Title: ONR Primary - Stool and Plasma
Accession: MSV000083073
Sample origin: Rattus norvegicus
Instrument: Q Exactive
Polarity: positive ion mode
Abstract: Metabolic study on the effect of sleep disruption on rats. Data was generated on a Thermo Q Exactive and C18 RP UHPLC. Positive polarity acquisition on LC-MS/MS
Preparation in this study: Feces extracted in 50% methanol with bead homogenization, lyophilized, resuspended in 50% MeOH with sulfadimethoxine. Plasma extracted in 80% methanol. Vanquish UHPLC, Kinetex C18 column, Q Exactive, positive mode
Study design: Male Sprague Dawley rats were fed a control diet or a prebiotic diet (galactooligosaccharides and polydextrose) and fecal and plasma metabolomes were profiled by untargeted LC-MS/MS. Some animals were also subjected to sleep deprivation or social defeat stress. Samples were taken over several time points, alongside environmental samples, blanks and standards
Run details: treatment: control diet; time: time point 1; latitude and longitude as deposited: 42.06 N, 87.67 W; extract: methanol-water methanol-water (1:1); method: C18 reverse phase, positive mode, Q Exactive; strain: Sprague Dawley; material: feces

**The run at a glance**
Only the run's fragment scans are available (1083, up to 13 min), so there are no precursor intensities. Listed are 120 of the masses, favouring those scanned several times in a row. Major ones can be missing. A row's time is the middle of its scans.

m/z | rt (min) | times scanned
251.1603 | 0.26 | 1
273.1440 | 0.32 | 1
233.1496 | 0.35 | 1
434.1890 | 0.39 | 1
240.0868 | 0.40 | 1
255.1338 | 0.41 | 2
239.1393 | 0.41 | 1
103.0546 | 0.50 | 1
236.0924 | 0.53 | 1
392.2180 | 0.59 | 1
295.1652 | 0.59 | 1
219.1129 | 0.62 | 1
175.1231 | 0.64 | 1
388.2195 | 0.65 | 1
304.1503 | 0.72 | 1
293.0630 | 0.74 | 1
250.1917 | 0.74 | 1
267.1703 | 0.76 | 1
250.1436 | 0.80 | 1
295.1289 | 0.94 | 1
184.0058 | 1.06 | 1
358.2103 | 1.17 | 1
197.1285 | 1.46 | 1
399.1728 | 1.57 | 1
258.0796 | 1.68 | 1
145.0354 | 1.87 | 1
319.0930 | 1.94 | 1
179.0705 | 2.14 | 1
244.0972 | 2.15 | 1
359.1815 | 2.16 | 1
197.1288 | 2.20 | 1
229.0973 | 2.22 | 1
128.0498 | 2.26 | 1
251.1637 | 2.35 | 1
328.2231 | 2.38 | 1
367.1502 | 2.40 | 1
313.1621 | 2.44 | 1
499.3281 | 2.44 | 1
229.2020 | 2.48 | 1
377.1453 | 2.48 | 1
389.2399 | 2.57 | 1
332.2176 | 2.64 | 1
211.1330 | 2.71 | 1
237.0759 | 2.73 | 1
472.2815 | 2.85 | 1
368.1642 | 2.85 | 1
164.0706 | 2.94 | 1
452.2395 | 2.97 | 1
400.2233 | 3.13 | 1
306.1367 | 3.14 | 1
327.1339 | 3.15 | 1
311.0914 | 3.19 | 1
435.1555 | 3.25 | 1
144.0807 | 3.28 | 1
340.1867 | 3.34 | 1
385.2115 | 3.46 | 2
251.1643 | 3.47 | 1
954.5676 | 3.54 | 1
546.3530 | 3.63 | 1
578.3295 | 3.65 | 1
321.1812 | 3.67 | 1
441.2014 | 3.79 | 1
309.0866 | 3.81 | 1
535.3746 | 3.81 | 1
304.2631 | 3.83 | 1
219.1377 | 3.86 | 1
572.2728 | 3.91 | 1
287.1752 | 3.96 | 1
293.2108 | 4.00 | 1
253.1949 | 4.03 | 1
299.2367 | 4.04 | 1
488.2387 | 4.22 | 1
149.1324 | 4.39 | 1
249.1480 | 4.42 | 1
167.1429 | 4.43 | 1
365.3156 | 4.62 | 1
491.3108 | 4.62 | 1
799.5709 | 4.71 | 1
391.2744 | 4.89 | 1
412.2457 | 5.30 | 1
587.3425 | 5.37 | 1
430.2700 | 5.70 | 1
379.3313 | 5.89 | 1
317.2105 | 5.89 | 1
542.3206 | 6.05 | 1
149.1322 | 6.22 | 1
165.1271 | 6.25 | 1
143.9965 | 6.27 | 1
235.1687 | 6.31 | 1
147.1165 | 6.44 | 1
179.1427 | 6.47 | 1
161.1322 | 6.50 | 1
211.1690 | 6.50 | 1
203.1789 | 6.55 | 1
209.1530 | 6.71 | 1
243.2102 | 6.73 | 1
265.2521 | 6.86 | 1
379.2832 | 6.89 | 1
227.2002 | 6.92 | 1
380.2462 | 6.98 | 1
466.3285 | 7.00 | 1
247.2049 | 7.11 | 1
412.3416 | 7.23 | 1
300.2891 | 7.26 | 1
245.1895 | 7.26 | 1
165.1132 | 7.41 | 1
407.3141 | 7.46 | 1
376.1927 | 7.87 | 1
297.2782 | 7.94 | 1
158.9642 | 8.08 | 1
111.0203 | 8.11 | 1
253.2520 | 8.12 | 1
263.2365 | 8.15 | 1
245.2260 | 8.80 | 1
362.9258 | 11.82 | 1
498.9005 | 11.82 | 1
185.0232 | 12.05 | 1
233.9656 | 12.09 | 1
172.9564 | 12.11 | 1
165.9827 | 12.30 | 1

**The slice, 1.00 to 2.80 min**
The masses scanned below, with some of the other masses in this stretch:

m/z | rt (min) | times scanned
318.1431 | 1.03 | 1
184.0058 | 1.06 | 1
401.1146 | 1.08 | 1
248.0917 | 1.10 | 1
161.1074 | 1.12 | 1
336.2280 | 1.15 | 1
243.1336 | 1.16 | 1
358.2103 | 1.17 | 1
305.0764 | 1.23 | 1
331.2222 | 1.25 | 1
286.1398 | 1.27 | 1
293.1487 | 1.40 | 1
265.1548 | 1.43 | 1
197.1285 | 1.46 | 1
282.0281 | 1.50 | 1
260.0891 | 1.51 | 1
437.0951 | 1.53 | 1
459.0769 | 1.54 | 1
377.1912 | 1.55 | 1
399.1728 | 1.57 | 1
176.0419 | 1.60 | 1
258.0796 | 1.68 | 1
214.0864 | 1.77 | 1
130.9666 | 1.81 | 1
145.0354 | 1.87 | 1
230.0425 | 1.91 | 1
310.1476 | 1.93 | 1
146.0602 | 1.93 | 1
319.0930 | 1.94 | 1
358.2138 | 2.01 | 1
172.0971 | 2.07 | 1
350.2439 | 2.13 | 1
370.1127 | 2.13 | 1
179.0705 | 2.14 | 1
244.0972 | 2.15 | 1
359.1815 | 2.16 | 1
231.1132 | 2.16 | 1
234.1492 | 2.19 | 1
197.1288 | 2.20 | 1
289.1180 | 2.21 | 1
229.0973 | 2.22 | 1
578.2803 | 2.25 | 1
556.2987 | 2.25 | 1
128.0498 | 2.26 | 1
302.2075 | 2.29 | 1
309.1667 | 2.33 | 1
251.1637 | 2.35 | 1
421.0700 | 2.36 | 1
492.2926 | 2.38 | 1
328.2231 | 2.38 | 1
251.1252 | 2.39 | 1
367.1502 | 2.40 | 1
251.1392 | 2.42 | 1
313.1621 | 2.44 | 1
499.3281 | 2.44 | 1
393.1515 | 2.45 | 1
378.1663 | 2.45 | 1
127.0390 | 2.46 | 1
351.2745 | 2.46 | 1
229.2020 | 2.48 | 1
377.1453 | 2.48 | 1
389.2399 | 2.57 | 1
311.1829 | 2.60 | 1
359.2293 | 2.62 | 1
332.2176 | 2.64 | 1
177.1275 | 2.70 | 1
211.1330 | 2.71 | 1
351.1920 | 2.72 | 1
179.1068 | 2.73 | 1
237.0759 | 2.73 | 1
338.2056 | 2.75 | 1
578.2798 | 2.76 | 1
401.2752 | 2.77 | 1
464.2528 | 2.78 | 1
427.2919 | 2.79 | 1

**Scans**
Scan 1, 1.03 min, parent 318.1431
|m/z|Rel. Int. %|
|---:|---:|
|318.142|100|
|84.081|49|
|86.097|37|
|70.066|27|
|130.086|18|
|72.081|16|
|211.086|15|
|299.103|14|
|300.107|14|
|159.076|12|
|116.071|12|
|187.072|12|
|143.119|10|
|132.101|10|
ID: By mass alone: 130.086 C6H12NO2+, 86.097 C5H12N+, 84.081 C5H10N+, 72.081 C4H10N+, 70.066 C4H8N+. Often a marker: 86.097 (leucine or isoleucine immonium), 84.081 (lysine or pipecolate immonium), 70.066 (proline immonium); isomers are possible.

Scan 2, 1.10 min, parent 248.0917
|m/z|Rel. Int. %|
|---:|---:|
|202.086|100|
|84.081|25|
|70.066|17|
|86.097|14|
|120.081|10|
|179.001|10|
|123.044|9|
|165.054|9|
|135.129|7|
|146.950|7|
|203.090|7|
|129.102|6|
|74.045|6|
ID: Fragments: 202.086 C12H12NO2+, 120.081 C8H10N+, 84.081 C5H10N+, 70.066 C4H8N+. C13H14NO4+; most likely C13H13NO4 as [M+H]+. No structure assigned. Confidence 0.81.
Chance of each structure for C13H13NO4 [M+H]+: 2-(but-2-ynoylamino)-3-(4-hydroxyphenyl)propanoic acid, CC#CC(=O)NC(Cc1ccc(O)cc1)C(=O)O, p=40%; not listed, p=60%

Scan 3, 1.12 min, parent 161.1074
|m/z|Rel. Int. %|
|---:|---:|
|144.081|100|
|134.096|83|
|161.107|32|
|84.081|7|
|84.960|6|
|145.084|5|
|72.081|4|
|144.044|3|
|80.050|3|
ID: Fragment formulas: 144.081 C10H10N+, 134.096 C9H12N+, 84.081 C5H10N+, 72.081 C4H10N+. Ion formula C10H13N2+; adduct and structure open. Confidence 1.00.

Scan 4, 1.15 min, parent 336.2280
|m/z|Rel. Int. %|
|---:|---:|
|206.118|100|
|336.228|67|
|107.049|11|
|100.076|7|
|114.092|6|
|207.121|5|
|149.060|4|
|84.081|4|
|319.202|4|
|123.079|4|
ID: Assigned ions: 206.118 C12H16NO2+, 107.049 C7H7O+. C18H30N3O3+; most likely C18H29N3O3 as [M+H]+. No structure assigned. Confidence 0.98. Class: Phenols.
Chance of each structure for C18H29N3O3 [M+H]+: CC(=O)NCCCCNCCCNC(=O)CCc1ccc(O)cc1 (in silico), p=22%; not listed, p=78%

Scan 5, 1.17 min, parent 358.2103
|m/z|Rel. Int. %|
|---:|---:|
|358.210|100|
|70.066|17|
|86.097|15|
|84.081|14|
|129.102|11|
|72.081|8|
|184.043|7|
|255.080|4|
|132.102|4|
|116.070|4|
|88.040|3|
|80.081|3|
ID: Appears at about the same time as scan 4, and the two masses fit one molecule, C18H29N3O3, as [M+H]+ there and [M+Na]+ here. That would make the ion C18H29N3NaO3+.

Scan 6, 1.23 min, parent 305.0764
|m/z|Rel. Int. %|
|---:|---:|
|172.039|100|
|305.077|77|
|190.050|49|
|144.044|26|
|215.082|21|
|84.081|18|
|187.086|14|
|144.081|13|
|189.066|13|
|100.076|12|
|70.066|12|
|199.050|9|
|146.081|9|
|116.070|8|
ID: Fragment formulas: 190.050 C10H8NO3+, 172.039 C10H6NO2+. C14H13N2O6+; most likely C14H12N2O6 as [M+H]+. No structure assigned. Confidence 0.95. Class: Carboxylic acids and derivatives.
Chance of each structure for C14H12N2O6 [M+H]+: 2-(2-oxo-1,2-dihydroquinoline-4-carboxamido)succinic acid, O=C(O)CC(NC(=O)c1cc(O)nc2ccccc12)C(=O)O, p=30%; not listed, p=70%

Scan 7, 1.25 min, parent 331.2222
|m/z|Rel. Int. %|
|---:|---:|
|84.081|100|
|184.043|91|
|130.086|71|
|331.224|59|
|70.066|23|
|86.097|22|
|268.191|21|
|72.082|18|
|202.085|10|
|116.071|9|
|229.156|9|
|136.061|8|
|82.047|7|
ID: Fragment formulas: 130.086 C6H12NO2+, 84.081 C5H10N+, 70.066 C4H8N+. C16H31N2O5+; most likely C16H30N2O5 as [M+H]+. No structure assigned. Confidence 0.92. Class: Carboxylic acids and derivatives.
Chance of each structure for C16H30N2O5 [M+H]+: NC(CCCCNC(=O)CCCCCCCCC(=O)O)C(=O)O (in silico), p=12%; NCCCCC(NC(=O)CCCCCCCCC(=O)O)C(=O)O (in silico), p=7%; not listed, p=81%

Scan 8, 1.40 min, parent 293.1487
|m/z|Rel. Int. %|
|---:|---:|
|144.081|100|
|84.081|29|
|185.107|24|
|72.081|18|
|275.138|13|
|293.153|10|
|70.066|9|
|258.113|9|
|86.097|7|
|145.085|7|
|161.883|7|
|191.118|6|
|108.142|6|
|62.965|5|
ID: Fragment formulas: 185.107 C12H13N2+, 144.081 C10H10N+, 84.081 C5H10N+. C15H21N2O4+; most likely C15H20N2O4 as [M+H]+. No structure assigned. Confidence 0.71.

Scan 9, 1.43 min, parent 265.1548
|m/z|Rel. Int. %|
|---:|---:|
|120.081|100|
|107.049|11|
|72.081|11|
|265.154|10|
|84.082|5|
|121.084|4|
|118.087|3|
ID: Marker ions: 120.081 phenylalanine immonium, 72.081 valine immonium. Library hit: Phenylalanylvaline; C14H20N2O3; [M+H]+; CC(C)C(NC(=O)C(N)Cc1ccccc1)C(=O)O. Stereochemistry is not determined. Compound class: Organic acids and derivatives > Carboxylic acids and derivatives.

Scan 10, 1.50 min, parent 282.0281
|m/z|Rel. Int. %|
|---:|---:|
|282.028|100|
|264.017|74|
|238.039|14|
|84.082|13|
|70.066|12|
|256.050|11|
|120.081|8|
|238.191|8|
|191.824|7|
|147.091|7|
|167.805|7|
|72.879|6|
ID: Likely metal adduct ion. Confidence 0.64.

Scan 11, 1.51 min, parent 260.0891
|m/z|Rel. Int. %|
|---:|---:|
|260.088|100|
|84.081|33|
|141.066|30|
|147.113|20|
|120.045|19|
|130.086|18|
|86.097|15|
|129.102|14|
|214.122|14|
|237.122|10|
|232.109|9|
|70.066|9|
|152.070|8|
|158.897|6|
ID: By mass alone: 141.066 C6H9N2O2+, 130.086 C6H12NO2+, 86.097 C5H12N+, 84.081 C5H10N+, 70.066 C4H8N+. Often a marker: 86.097 (leucine or isoleucine immonium), 84.081 (lysine or pipecolate immonium), 70.066 (proline immonium); isomers are possible.

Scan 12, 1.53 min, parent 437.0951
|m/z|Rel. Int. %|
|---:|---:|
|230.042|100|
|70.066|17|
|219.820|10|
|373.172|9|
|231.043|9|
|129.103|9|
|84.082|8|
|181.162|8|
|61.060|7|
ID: Ranked ion formulas (unconfirmed): C20H18N2NaO8+ 0.28. By mass alone: 84.082 C5H10N+, 70.066 C4H8N+. Often a marker: 70.066 (proline immonium); isomers are possible.

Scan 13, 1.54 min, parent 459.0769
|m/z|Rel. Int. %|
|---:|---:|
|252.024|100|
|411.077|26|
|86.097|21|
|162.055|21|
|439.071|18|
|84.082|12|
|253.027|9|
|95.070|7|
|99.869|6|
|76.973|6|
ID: Precursor loses HF to 439.071. By mass alone: 86.097 C5H12N+, 84.082 C5H10N+. Often a marker: 86.097 (leucine or isoleucine immonium); isomers are possible.

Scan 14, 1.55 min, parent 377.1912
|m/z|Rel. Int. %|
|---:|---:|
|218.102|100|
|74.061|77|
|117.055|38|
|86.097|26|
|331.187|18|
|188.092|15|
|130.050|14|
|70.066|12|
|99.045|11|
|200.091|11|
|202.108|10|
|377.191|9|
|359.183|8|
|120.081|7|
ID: Fragments: 331.187 C15H27N2O6+, 218.102 C9H16NO5+, 188.092 C8H14NO4+, 117.055 C5H9O3+, 86.097 C5H12N+, 74.061 C3H8NO+. C16H29N2O8+; most likely C16H28N2O8 as [M+H]+. No structure assigned. Confidence 0.79.

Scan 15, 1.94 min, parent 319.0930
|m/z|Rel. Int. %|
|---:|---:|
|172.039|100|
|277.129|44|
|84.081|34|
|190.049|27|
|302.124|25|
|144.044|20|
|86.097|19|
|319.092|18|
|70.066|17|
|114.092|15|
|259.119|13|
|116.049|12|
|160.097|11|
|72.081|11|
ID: By mass alone: 116.049 C8H6N+, 114.092 C6H12NO+, 86.097 C5H12N+, 84.081 C5H10N+, 70.066 C4H8N+. Often a marker: 86.097 (leucine or isoleucine immonium), 84.081 (lysine or pipecolate immonium), 70.066 (proline immonium); isomers are possible.

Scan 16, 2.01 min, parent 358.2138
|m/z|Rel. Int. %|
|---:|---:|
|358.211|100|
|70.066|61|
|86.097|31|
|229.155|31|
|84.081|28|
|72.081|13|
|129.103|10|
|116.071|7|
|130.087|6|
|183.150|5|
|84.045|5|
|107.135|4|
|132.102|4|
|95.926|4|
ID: Ranked ion formulas (unconfirmed): C20H28N3O3+ 0.10. By mass alone: 129.103 C6H13N2O+, 86.097 C5H12N+, 84.081 C5H10N+, 72.081 C4H10N+, 70.066 C4H8N+. Often a marker: 86.097 (leucine or isoleucine immonium), 84.081 (lysine or pipecolate immonium), 70.066 (proline immonium); isomers are possible.

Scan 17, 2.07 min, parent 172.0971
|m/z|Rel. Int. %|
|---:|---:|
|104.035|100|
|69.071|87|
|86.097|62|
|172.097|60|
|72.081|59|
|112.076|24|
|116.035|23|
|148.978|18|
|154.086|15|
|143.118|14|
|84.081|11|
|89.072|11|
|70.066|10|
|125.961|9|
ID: Fragment formulas: 104.035 C3H6NO3+, 86.097 C5H12N+, 72.081 C4H10N+, 69.071 C5H9+. Ion formula C8H14NO3+; adduct and structure open. Confidence 0.99.

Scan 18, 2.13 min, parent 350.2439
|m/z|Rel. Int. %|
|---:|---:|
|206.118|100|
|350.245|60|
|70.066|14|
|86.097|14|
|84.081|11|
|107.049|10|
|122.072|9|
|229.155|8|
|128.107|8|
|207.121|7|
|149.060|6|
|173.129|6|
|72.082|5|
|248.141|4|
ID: Tentative composition C19H32N3O3+. A better scan would help confirm this. Confidence 0.73.
Chance of each structure for C19H31N3O3 [M+H]+: CCC(=O)NCCCCNCCCNC(=O)CCc1ccc(O)cc1 (in silico), p=11%; not listed, p=89%

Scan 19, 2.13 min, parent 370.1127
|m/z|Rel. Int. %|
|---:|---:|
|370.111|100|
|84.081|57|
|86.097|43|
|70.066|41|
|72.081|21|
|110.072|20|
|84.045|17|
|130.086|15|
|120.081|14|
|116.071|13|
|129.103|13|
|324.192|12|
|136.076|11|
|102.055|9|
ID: By mass alone: 86.097 C5H12N+, 84.081 C5H10N+, 84.045 C4H6NO+, 72.081 C4H10N+, 70.066 C4H8N+. Often a marker: 86.097 (leucine or isoleucine immonium), 84.081 (lysine or pipecolate immonium), 84.045 (glutamate or glutamine fragment); isomers are possible.

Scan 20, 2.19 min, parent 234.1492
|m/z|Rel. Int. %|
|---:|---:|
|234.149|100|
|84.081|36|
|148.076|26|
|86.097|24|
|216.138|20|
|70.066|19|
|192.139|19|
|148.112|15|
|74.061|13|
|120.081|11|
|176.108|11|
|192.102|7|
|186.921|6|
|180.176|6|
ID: Assigned ions: 148.076 C9H10NO+, 86.097 C5H12N+, 84.081 C5H10N+. Ion formula C14H20NO2+; adduct and structure open. Confidence 0.99.

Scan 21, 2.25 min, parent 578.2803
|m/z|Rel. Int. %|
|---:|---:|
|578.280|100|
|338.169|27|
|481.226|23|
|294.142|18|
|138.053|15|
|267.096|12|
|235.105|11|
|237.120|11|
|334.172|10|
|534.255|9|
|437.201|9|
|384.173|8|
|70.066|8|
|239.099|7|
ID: Peaks explained: 481.226 C20H34N4NaO8+, 267.096 C10H16N2NaO5+, 138.053 C5H9NNaO2+. C25H41N5NaO9+; most likely C25H41N5O9 as [M+Na]+. No structure assigned. Confidence 0.94.

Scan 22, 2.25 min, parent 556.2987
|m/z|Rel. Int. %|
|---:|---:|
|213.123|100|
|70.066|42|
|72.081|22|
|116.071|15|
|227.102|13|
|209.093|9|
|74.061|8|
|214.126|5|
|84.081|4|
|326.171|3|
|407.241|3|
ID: Appears at about the same time as scan 21, and together they fit one molecule, C25H41N5O9, as [M+Na]+ there and [M+H]+ here. So this ion is probably C25H42N5O9+.
Chance of each structure for C25H41N5O9 [M+H]+: CC(=O)NC(C(=O)NC(C(=O)NC(C(=O)N1CCCC1C(=O)N1CCCC1C(=O)O)C(C)C)C(C)O)C(C)O (in silico), p=20%; not listed, p=80%

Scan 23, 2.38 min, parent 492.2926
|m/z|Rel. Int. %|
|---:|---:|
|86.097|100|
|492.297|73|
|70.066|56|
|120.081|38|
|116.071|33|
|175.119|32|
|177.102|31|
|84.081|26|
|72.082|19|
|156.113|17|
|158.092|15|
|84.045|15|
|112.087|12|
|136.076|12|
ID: Fragments: 120.081 C8H10N+, 86.097 C5H12N+, 70.066 C4H8N+. C23H38N7O5+; most likely C23H37N7O5 as [M+H]+. No structure assigned. Confidence 0.98. Class: Polypeptides.
Chance of each structure for C23H37N7O5 [M+H]+: CC(C)CC(NC(=O)C(Cc1ccccc1)NC(=O)CN)C(=O)NC(CCCN=C(N)N)C(=O)O, p=22%; not listed, p=78%

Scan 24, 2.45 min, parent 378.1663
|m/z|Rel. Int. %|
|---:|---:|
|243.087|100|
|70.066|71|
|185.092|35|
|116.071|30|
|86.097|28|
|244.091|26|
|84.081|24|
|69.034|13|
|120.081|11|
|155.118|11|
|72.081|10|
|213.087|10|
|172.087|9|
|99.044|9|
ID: Fragments: 243.087 C11H15O6+, 185.092 C8H13N2O3+, 70.066 C4H8N+. Tentative composition C18H24N3O6+. Confidence 0.56.

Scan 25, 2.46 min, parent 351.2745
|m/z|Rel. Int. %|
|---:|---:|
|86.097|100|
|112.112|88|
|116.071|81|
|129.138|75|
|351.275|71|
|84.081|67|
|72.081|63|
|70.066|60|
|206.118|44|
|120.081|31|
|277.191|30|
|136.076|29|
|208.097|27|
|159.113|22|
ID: Tentative composition C19H35N4O2+. A better scan would help confirm this. Confidence 0.71.
Chance of each structure for C19H34N4O2 [M+H]+: NCCCNCCCCNCCCNC(=O)CCc1ccc(O)cc1, p=29%; NCCCNCCCCNCCCNC(=O)CCc1ccccc1O, p=4%; NCCCNCCCCNCCCNC(=O)CCc1cccc(O)c1, p=3%; not listed, p=64%

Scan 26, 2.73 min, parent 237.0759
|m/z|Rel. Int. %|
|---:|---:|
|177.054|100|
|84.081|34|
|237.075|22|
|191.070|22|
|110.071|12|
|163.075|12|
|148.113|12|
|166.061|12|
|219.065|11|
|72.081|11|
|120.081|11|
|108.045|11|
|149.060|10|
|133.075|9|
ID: Precursor loses H2O to 219.065, CH2O2 to 191.070, C2H4O2 to 177.054, C2H2O3 to 163.075. By mass alone: 110.071 C5H8N3+, 108.045 C6H6NO+, 84.081 C5H10N+, 72.081 C4H10N+. Often a marker: 84.081 (lysine or pipecolate immonium); isomers are possible.

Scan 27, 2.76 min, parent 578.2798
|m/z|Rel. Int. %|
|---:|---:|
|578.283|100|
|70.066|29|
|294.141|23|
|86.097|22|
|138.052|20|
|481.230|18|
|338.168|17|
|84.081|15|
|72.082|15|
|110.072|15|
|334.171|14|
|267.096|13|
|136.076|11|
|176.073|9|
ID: Fragment formulas: 294.141 C9H20N5O6+, 86.097 C5H12N+, 70.066 C4H8N+. C25H41N5NaO9+; most likely C25H41N5O9 as [M+Na]+. No structure assigned. Confidence 0.84.

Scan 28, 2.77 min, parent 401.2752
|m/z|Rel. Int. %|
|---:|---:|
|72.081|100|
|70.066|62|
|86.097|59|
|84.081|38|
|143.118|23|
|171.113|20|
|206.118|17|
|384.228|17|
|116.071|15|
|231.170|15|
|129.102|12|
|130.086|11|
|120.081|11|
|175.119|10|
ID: Peaks explained: 171.113 C8H15N2O2+, 143.118 C7H15N2O+, 86.097 C5H12N+, 84.081 C5H10N+, 72.081 C4H10N+, 70.066 C4H8N+. [M+H]+ of C19H36N4O5; a weak lead is CCC(C)C(NC(=O)C(NC(=O)C(C)NC(=O)C(N)C(C)C)C(C)C)C(=O)O or something close to it. Confidence 0.50.

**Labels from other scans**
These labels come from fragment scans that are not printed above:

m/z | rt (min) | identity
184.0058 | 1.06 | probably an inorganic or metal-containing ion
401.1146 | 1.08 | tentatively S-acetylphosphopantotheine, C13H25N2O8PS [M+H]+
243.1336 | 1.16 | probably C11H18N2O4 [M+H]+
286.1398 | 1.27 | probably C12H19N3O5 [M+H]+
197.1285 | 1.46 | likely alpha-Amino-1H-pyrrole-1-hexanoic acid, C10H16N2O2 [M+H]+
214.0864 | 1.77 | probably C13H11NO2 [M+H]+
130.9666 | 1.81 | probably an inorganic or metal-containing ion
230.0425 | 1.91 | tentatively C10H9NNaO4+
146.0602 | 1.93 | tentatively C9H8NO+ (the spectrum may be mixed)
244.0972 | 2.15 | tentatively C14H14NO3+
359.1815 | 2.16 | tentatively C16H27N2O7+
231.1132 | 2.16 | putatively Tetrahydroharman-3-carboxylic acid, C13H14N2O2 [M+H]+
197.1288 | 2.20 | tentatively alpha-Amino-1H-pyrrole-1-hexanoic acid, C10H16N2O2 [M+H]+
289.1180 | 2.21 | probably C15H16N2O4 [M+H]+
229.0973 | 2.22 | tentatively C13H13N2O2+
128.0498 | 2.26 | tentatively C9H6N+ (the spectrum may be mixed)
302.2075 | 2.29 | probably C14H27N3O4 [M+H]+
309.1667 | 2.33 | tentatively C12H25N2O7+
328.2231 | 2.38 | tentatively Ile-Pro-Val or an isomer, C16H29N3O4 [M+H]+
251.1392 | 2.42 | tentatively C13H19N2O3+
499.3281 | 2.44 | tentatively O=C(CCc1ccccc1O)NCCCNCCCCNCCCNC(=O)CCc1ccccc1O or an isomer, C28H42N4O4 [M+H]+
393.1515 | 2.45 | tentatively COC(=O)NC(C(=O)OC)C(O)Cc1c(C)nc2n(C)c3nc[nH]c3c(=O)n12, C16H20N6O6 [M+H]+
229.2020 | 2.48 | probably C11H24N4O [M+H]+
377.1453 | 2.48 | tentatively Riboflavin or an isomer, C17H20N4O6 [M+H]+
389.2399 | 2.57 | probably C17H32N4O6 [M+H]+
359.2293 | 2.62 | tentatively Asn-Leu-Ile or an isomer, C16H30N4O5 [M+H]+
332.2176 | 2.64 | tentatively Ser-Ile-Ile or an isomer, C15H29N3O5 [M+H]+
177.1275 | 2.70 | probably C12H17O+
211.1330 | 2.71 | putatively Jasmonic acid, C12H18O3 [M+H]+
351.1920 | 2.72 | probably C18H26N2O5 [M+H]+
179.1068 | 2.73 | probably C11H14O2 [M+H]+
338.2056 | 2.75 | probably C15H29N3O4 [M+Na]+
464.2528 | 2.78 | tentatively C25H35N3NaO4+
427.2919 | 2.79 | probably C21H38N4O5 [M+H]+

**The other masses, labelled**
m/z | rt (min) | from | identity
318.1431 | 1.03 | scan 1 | unknown
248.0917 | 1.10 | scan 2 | probably C13H13NO4 [M+H]+
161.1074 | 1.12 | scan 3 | C10H13N2+
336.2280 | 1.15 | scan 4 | probably C18H29N3O3 [M+H]+
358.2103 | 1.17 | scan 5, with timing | probably [M+Na]+ of the molecule that gives 336.2280 (C18H29N3O3)
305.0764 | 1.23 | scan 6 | probably C14H12N2O6 [M+H]+
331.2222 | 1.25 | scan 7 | probably C16H30N2O5 [M+H]+
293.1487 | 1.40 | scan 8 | probably C15H20N2O4 [M+H]+
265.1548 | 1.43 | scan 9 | putatively Phenylalanylvaline, C14H20N2O3 [M+H]+
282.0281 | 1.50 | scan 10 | probably a metal adduct ion
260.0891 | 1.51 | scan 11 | unknown
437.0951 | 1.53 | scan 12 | unknown
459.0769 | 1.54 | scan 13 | unknown
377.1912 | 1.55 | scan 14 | probably C16H28N2O8 [M+H]+
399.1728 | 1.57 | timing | probably [M+Na]+ of the molecule that gives 377.1912 (C16H28N2O8)
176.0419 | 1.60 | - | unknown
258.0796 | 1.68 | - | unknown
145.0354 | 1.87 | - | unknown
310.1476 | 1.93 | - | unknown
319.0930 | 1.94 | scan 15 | unknown
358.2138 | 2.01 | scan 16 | unknown
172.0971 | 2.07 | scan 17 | C8H14NO3+
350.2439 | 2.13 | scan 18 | tentatively C19H32N3O3+
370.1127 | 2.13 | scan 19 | unknown
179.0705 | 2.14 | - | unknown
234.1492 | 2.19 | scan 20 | C14H20NO2+
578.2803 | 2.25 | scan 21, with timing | probably [M+Na]+ of the molecule that gives 556.2987 (C25H41N5O9)
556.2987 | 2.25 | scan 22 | probably C25H41N5O9 [M+H]+
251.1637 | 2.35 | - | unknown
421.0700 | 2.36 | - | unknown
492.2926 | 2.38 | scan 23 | probably C23H37N7O5 [M+H]+
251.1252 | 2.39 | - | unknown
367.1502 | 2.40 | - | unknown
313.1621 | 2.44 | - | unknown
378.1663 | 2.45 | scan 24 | tentatively C18H24N3O6+
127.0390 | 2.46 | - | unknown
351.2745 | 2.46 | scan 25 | tentatively C19H35N4O2+
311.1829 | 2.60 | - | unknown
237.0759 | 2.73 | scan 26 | unknown
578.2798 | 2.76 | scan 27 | probably C25H41N5O9 [M+Na]+
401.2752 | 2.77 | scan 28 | tentatively CCC(C)C(NC(=O)C(NC(=O)C(C)NC(=O)C(N)C(C)C)C(C)C)C(=O)O or an isomer, C19H36N4O5 [M+H]+

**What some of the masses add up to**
- At 1.15 min, 2 masses probably come from one molecule, C18H29N3O3: 336.2280 [M+H]+ and 358.2103 [M+Na]+.
- At 1.55 min, 2 masses probably come from one molecule, C16H28N2O8: 377.1912 [M+H]+ and 399.1728 [M+Na]+.
- At 2.25 min, 2 masses probably come from one molecule, C25H41N5O9: 556.2987 [M+H]+ and 578.2803 [M+Na]+.